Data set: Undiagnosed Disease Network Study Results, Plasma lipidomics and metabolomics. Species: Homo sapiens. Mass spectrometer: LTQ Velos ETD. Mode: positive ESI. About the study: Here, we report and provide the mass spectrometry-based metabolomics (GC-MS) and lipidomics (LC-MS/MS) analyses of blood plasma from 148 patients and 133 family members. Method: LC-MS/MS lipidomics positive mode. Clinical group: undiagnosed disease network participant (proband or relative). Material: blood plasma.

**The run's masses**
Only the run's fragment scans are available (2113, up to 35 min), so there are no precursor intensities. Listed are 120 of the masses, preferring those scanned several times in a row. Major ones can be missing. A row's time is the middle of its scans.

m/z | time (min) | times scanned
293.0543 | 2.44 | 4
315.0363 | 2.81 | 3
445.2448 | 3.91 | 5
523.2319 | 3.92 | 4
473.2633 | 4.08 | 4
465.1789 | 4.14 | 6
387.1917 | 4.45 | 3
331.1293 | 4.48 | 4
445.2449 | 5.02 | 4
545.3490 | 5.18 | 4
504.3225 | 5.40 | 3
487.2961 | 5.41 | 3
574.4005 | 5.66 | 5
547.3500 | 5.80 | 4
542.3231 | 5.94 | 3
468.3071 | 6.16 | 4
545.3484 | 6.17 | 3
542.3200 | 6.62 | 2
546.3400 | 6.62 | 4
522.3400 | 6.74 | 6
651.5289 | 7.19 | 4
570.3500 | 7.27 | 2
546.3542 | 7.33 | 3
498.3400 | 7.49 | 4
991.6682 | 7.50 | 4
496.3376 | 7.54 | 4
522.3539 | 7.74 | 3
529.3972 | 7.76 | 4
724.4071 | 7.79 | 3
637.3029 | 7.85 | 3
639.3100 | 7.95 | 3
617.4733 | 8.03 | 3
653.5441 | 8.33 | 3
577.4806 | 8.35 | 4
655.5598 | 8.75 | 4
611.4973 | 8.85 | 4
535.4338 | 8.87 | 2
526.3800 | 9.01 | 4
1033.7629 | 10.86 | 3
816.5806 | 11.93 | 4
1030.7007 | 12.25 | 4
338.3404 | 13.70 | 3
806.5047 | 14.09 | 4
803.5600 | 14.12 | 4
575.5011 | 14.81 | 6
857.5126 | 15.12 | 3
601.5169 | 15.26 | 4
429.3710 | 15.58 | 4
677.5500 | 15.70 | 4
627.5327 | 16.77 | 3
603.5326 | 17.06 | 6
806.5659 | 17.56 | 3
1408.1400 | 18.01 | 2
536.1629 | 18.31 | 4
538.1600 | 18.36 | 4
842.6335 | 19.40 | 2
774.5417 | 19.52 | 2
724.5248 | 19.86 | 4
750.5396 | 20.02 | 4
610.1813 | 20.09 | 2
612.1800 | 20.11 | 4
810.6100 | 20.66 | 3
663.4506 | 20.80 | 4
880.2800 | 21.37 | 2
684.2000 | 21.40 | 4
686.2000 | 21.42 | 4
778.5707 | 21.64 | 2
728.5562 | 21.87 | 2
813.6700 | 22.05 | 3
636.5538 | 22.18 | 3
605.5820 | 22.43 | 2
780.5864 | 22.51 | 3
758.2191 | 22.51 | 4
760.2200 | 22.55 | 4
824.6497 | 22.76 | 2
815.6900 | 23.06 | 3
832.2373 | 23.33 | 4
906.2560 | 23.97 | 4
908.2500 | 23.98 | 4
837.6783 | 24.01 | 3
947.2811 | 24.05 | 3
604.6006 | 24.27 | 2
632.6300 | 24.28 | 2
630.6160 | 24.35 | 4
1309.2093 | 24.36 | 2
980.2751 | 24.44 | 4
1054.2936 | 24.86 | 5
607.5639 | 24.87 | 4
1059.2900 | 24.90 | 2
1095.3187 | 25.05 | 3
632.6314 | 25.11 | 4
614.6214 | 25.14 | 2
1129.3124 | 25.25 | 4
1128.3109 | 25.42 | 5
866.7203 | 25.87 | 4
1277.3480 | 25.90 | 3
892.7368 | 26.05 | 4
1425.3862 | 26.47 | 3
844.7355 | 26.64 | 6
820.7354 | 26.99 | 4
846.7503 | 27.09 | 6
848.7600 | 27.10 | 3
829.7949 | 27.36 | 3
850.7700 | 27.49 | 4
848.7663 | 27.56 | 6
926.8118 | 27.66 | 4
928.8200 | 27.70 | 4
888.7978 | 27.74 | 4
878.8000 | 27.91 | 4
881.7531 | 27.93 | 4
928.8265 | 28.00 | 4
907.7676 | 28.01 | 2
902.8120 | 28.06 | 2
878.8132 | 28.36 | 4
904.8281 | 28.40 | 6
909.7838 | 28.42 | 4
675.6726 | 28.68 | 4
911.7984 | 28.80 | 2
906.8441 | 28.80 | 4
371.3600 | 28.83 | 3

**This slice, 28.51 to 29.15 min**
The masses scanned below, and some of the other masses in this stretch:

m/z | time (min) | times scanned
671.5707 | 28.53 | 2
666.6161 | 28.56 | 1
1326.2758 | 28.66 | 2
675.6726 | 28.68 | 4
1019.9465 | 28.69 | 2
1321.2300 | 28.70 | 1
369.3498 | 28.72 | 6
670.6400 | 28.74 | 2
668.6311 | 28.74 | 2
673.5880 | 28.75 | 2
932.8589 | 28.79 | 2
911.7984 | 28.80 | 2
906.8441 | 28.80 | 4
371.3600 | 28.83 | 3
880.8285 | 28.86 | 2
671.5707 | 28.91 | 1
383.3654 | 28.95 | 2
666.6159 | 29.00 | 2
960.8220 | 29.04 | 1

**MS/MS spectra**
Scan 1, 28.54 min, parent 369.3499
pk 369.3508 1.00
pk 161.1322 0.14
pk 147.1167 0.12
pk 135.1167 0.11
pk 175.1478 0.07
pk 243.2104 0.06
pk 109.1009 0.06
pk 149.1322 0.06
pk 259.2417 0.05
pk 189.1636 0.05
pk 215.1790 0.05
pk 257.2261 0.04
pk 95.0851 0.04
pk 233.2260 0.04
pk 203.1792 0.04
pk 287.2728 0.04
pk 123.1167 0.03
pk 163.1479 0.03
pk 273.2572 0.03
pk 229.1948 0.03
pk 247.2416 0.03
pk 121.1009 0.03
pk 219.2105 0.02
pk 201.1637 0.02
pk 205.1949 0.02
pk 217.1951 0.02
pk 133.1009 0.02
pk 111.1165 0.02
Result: The ion is C27H45+. Class: Steroids and steroid derivatives.
Assigned peaks:
95.0851: C7H11+
109.1009: C8H13+
111.1165: C8H15+
121.1009: C9H13+
123.1167: C9H15+
133.1009: C10H13+
135.1167: C10H15+
147.1167: C11H15+
149.1322: C11H17+
161.1322: C12H17+
163.1479: C12H19+
175.1478: C13H19+ loss of C14H26
189.1636: C14H21+ loss of C13H24
201.1637: C15H21+ loss of C12H24
203.1792: C15H23+ loss of C12H22
205.1949: C15H25+ loss of C12H20
215.1790: C16H23+ loss of C11H22
217.1951: C16H25+ loss of C11H20
219.2105: C16H27+ loss of C11H18
229.1948: C17H25+ loss of C10H20
233.2260: C17H29+ loss of C10H16
243.2104: C18H27+ loss of C9H18
247.2416: C18H31+ loss of C9H14
257.2261: C19H29+ loss of C8H16
259.2417: C19H31+ loss of C8H14
273.2572: C20H33+ loss of C7H12
287.2728: C21H35+ loss of C6H10
369.3508: C27H45+ (precursor)

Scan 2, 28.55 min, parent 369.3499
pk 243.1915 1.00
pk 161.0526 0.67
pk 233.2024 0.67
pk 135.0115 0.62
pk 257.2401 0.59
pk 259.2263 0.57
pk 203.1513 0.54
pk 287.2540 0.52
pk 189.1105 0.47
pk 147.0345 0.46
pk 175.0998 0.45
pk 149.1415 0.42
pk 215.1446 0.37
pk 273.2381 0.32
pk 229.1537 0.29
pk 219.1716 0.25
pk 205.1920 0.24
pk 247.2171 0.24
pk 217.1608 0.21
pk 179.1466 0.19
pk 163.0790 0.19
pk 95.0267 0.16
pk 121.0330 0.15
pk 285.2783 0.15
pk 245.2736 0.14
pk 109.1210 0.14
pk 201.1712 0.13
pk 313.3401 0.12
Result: The ion is C27H45+. A better scan would help confirm this. Much of the strong signal is not assigned to this ion.

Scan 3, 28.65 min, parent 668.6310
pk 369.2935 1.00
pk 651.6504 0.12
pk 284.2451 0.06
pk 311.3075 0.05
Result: Best ion formula, uncertain: C45H82NO2+. A better scan would help confirm this. Much of the strong signal is not assigned to this ion.

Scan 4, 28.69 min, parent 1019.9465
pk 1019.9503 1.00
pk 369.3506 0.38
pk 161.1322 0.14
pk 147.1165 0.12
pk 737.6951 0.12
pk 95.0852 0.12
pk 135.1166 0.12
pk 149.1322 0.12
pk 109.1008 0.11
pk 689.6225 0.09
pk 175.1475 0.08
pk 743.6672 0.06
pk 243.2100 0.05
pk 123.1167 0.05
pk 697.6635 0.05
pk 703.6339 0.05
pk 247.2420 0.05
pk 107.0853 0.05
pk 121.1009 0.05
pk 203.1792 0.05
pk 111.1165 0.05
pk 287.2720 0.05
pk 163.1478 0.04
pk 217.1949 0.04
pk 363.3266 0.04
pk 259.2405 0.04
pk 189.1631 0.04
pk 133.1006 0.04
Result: Best ion formula, uncertain: C72H123O2+. A better scan would help confirm this.
Possible structures for C72H122O2 [M+H]+ (probability):
0.25 CC(C)CCCC(C)C1CCC2C3CC=C4CC(CCCCCCCCC=CCCCCCCCC(=O)OC5CCC6(C)C(=CCC7C6CCC6(C)C(C(C)CCCC(C)C)CCC76)C5)CCC4(C)C3CCC12C
0.75 other
Assigned peaks:
95.0852: C7H11+
107.0853: C8H11+
109.1008: C8H13+
111.1165: C8H15+
121.1009: C9H13+
123.1167: C9H15+
133.1006: C10H13+
135.1166: C10H15+
147.1165: C11H15+
149.1322: C11H17+
161.1322: C12H17+
163.1478: C12H19+
175.1475: C13H19+
189.1631: C14H21+
203.1792: C15H23+
217.1949: C16H25+
243.2100: C18H27+
247.2420: C18H31+
259.2405: C19H31+
287.2720: C21H35+
363.3266: C24H43O2+
369.3506: C27H45+
689.6225: C48H81O2+
697.6635: C51H85+
737.6951: C54H89+
743.6672: C52H87O2+
1019.9503: C72H123O2+ (precursor)

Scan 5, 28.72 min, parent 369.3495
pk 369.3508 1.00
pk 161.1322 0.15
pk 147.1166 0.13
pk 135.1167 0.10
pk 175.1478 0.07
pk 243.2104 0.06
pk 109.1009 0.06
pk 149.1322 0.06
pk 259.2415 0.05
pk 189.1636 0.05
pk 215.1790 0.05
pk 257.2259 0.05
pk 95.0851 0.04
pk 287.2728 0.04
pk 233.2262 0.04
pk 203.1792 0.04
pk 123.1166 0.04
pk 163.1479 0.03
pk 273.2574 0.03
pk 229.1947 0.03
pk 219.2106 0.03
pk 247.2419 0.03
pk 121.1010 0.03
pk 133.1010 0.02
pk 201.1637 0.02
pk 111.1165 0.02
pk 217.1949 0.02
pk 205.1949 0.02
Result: The ion is C27H45+. Class: Steroids and steroid derivatives.
Assigned peaks:
95.0851: C7H11+
109.1009: C8H13+
111.1165: C8H15+
121.1010: C9H13+
123.1166: C9H15+
133.1010: C10H13+
135.1167: C10H15+
147.1166: C11H15+
149.1322: C11H17+
161.1322: C12H17+
163.1479: C12H19+
175.1478: C13H19+ loss of C14H26
189.1636: C14H21+ loss of C13H24
201.1637: C15H21+ loss of C12H24
203.1792: C15H23+ loss of C12H22
205.1949: C15H25+ loss of C12H20
215.1790: C16H23+ loss of C11H22
217.1949: C16H25+ loss of C11H20
219.2106: C16H27+ loss of C11H18
229.1947: C17H25+ loss of C10H20
233.2262: C17H29+ loss of C10H16
243.2104: C18H27+ loss of C9H18
247.2419: C18H31+ loss of C9H14
257.2259: C19H29+ loss of C8H16
259.2415: C19H31+ loss of C8H14
273.2574: C20H33+ loss of C7H12
287.2728: C21H35+ loss of C6H10
369.3508: C27H45+ (precursor)

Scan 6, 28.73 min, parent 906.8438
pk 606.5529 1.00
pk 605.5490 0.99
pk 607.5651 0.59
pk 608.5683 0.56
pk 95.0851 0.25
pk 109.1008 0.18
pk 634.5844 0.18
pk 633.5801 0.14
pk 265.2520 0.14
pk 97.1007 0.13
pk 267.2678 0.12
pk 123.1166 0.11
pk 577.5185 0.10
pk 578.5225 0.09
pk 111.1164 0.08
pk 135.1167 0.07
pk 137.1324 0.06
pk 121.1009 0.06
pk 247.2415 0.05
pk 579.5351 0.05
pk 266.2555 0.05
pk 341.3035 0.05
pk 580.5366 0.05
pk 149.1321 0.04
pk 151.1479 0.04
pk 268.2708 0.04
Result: Level 3: TG 54:1 | C57H108O6 | [M+NH4]+. Only the total of carbons and double bonds is known.
Assigned peaks:
95.0851: C7H11+
97.1007: C7H13+
109.1008: C8H13+
111.1164: C8H15+
121.1009: C9H13+
123.1166: C9H15+
135.1167: C10H15+
137.1324: C10H17+
247.2415: C18H31+
265.2520: C18H33O+
267.2678: C18H35O+
341.3035: C21H41O3+
577.5185: C37H69O4+
579.5351: C37H71O4+
605.5490: C39H73O4+
607.5651: C39H75O4+
633.5801: C41H77O4+

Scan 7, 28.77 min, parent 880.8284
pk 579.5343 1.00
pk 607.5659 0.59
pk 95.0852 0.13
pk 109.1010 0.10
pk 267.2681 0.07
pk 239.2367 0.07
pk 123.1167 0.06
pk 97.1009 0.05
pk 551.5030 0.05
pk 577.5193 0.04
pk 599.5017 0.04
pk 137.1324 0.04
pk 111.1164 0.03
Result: [M+NH4]+ of TG 52:0, C55H106O6 (rule-based lipid annotation). Sum composition; the individual chains are not resolved.
Assigned peaks:
95.0852: C7H11+
97.1009: C7H13+
109.1010: C8H13+
123.1167: C9H15+
239.2367: C16H31O+
267.2681: C18H35O+
551.5030: C35H67O4+
579.5343: C37H71O4+
607.5659: C39H75O4+

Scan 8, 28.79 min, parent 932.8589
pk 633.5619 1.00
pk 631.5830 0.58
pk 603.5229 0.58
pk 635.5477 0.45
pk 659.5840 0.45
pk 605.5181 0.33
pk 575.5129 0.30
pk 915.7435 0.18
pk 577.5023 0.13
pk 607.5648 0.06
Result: The ion is C59H114NO6+.
Assigned peaks:
603.5229: C38H69NO4+•
607.5648: C39H75O4+
631.5830: C38H79O6+
635.5477: C39H73NO5+•
659.5840: C42H77NO4+•

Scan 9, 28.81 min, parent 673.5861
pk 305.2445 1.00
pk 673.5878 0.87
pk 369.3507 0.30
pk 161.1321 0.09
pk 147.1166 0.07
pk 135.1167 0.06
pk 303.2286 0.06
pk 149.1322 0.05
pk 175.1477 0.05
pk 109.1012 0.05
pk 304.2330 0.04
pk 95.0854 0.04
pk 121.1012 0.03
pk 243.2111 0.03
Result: Likely formula C45H78O2 ([M+Na]+, ion C45H78NaO2+).
Assigned peaks:
109.1012: C8H13+
135.1167: C10H15+
147.1166: C11H15+
149.1322: C11H17+
161.1321: C12H17+
175.1477: C13H19+
303.2286: C18H32NaO2+
305.2445: C18H34NaO2+
369.3507: C27H45+
673.5878: C45H78NaO2+ (precursor)

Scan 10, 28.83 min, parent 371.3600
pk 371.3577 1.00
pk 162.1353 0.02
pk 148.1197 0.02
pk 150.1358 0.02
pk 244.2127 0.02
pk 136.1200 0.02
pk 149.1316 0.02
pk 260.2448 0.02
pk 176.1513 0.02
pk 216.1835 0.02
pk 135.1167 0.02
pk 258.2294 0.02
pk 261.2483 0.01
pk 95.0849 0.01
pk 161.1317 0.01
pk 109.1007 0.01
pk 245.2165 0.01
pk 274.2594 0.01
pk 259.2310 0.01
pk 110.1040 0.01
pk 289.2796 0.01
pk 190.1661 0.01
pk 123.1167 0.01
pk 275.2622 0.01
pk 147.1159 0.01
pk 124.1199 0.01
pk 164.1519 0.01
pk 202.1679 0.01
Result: Low-mass fragments fit 161.1317 C12H17+, 149.1316 C11H17+, 147.1159 C11H15+, 135.1167 C10H15+, 123.1167 C9H15+, 109.1007 C8H13+, 95.0849 C7H11+.

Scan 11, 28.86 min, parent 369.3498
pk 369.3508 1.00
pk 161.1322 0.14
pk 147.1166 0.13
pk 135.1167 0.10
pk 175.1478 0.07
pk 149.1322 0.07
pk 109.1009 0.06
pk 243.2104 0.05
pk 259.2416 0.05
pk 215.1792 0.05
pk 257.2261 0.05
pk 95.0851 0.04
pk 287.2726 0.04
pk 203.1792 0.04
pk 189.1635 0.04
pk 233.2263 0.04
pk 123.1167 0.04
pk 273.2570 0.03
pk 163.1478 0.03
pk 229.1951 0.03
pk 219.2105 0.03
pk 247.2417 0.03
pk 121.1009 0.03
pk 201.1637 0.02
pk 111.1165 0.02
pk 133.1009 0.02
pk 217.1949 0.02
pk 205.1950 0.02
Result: The ion is C27H45+. Class: Steroids and steroid derivatives.
Assigned peaks:
95.0851: C7H11+
109.1009: C8H13+
111.1165: C8H15+
121.1009: C9H13+
123.1167: C9H15+
133.1009: C10H13+
135.1167: C10H15+
147.1166: C11H15+
149.1322: C11H17+
161.1322: C12H17+
163.1478: C12H19+
175.1478: C13H19+ loss of C14H26
189.1635: C14H21+ loss of C13H24
201.1637: C15H21+ loss of C12H24
203.1792: C15H23+ loss of C12H22
205.1950: C15H25+ loss of C12H20
215.1792: C16H23+ loss of C11H22
217.1949: C16H25+ loss of C11H20
219.2105: C16H27+ loss of C11H18
229.1951: C17H25+ loss of C10H20
233.2263: C17H29+ loss of C10H16
243.2104: C18H27+ loss of C9H18
247.2417: C18H31+ loss of C9H14
257.2261: C19H29+ loss of C8H16
259.2416: C19H31+ loss of C8H14
273.2570: C20H33+ loss of C7H12
287.2726: C21H35+ loss of C6H10
369.3508: C27H45+ (precursor)

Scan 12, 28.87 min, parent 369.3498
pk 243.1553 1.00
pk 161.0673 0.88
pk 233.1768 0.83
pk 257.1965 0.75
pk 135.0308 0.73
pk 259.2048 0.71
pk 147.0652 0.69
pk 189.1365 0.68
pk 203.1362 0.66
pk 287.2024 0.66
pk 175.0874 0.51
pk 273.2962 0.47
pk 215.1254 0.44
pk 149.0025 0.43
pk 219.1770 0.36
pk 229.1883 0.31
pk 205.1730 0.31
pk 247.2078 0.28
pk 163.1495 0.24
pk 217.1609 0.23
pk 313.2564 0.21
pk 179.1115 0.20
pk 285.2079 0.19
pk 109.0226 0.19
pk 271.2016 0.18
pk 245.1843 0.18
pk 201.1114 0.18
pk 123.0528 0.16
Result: The ion is C27H45+. A better scan would help confirm this. Much of the strong signal is not assigned to this ion.

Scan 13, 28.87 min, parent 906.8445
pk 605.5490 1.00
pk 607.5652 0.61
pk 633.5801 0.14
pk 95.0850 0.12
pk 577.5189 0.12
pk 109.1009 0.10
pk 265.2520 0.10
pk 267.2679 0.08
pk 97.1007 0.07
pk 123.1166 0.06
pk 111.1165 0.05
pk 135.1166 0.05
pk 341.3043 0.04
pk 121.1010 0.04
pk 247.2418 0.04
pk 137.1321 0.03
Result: [M+NH4]+ of TG 54:1, C57H108O6 (rule-based lipid annotation).
Assigned peaks:
95.0850: C7H11+
97.1007: C7H13+
109.1009: C8H13+
111.1165: C8H15+
121.1010: C9H13+
123.1166: C9H15+
135.1166: C10H15+
265.2520: C18H33O+
267.2679: C18H35O+
341.3043: C21H41O3+
577.5189: C37H69O4+
605.5490: C39H73O4+
607.5652: C39H75O4+
633.5801: C41H77O4+

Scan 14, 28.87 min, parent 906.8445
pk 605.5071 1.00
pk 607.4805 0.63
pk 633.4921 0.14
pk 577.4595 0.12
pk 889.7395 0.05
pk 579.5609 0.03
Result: Best ion formula, uncertain: C57H112NO6+. Much of the strong signal is not assigned to this ion.

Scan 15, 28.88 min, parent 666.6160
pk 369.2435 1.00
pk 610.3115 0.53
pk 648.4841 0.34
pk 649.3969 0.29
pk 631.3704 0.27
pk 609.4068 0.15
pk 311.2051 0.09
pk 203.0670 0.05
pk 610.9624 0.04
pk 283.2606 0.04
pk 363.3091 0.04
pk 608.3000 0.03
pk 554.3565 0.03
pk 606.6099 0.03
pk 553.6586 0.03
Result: Best ion formula, uncertain: C45H80NO2+. A better scan would help confirm this. Much of the strong signal is not assigned to this ion.

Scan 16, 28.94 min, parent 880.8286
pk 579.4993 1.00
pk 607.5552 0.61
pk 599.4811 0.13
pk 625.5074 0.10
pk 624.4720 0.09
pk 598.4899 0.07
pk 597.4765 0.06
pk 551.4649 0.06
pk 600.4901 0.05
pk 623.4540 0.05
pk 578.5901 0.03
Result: Best ion formula, uncertain: C55H110NO6+. Much of the strong signal is not assigned to this ion.

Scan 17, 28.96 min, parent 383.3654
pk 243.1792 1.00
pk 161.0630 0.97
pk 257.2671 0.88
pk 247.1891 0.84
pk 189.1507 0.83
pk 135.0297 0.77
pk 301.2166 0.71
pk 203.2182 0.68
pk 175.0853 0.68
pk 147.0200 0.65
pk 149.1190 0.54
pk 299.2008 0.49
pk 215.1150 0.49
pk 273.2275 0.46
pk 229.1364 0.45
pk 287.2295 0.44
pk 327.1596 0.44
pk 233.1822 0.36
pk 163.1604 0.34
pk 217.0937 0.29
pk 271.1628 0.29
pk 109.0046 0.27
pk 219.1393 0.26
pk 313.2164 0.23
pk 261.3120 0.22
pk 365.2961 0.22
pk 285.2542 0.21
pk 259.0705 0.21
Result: The ion is C28H47+. A better scan would help confirm this. Much of the strong signal is not assigned to this ion.

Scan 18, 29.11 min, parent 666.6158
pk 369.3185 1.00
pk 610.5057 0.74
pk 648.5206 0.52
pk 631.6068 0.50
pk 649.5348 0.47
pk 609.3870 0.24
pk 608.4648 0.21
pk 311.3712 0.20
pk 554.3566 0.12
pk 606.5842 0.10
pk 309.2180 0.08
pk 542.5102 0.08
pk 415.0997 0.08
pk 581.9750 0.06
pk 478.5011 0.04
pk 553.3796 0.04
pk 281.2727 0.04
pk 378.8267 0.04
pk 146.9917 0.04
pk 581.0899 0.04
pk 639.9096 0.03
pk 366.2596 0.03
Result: Best ion formula, uncertain: C45H80NO2+. A better scan would help confirm this. Much of the strong signal is not assigned to this ion.

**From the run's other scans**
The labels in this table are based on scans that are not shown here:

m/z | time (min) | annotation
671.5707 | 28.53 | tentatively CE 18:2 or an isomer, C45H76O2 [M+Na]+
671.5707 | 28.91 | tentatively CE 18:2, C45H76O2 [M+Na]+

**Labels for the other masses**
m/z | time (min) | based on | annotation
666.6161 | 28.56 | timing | probably [M+NH4]+ of the molecule that gives 671.5707 (tentatively CE 18:2 or an isomer)
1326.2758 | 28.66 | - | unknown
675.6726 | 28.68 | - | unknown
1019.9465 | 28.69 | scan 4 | tentatively C72H123O2+
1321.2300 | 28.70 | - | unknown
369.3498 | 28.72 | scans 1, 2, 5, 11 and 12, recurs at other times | C27H45+ (perhaps background, or a peak's tail)
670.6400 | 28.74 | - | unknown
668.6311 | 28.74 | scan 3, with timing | probably [M+NH4]+ of the molecule that gives 673.5880 (C45H78O2)
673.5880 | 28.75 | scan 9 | probably C45H78O2 [M+Na]+
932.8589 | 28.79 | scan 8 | C59H114NO6+
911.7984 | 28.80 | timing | probably [M+Na]+ of the molecule that gives 906.8441 (TG 54:1)
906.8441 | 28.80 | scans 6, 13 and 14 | TG 54:1, C57H108O6 [M+NH4]+
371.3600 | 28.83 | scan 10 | unknown
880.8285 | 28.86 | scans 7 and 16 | TG 52:0, C55H106O6 [M+NH4]+
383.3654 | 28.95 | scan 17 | probably C28H47+ (the spectrum may be mixed)
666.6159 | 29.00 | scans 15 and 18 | tentatively C45H80NO2+ (the spectrum may be mixed)
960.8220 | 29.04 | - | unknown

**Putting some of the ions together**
- At 28.53 min, 2 masses probably come from one molecule, tentatively CE 18:2 or an isomer (C45H76O2): 671.5707 [M+Na]+ and 666.6161 [M+NH4]+.
- At 28.75 min, 2 masses probably come from one molecule, C45H78O2: 673.5880 [M+Na]+ and 668.6311 [M+NH4]+.
- At 28.80 min, 2 masses probably come from one molecule, TG 54:1 (C57H108O6): 906.8441 [M+NH4]+ and 911.7984 [M+Na]+.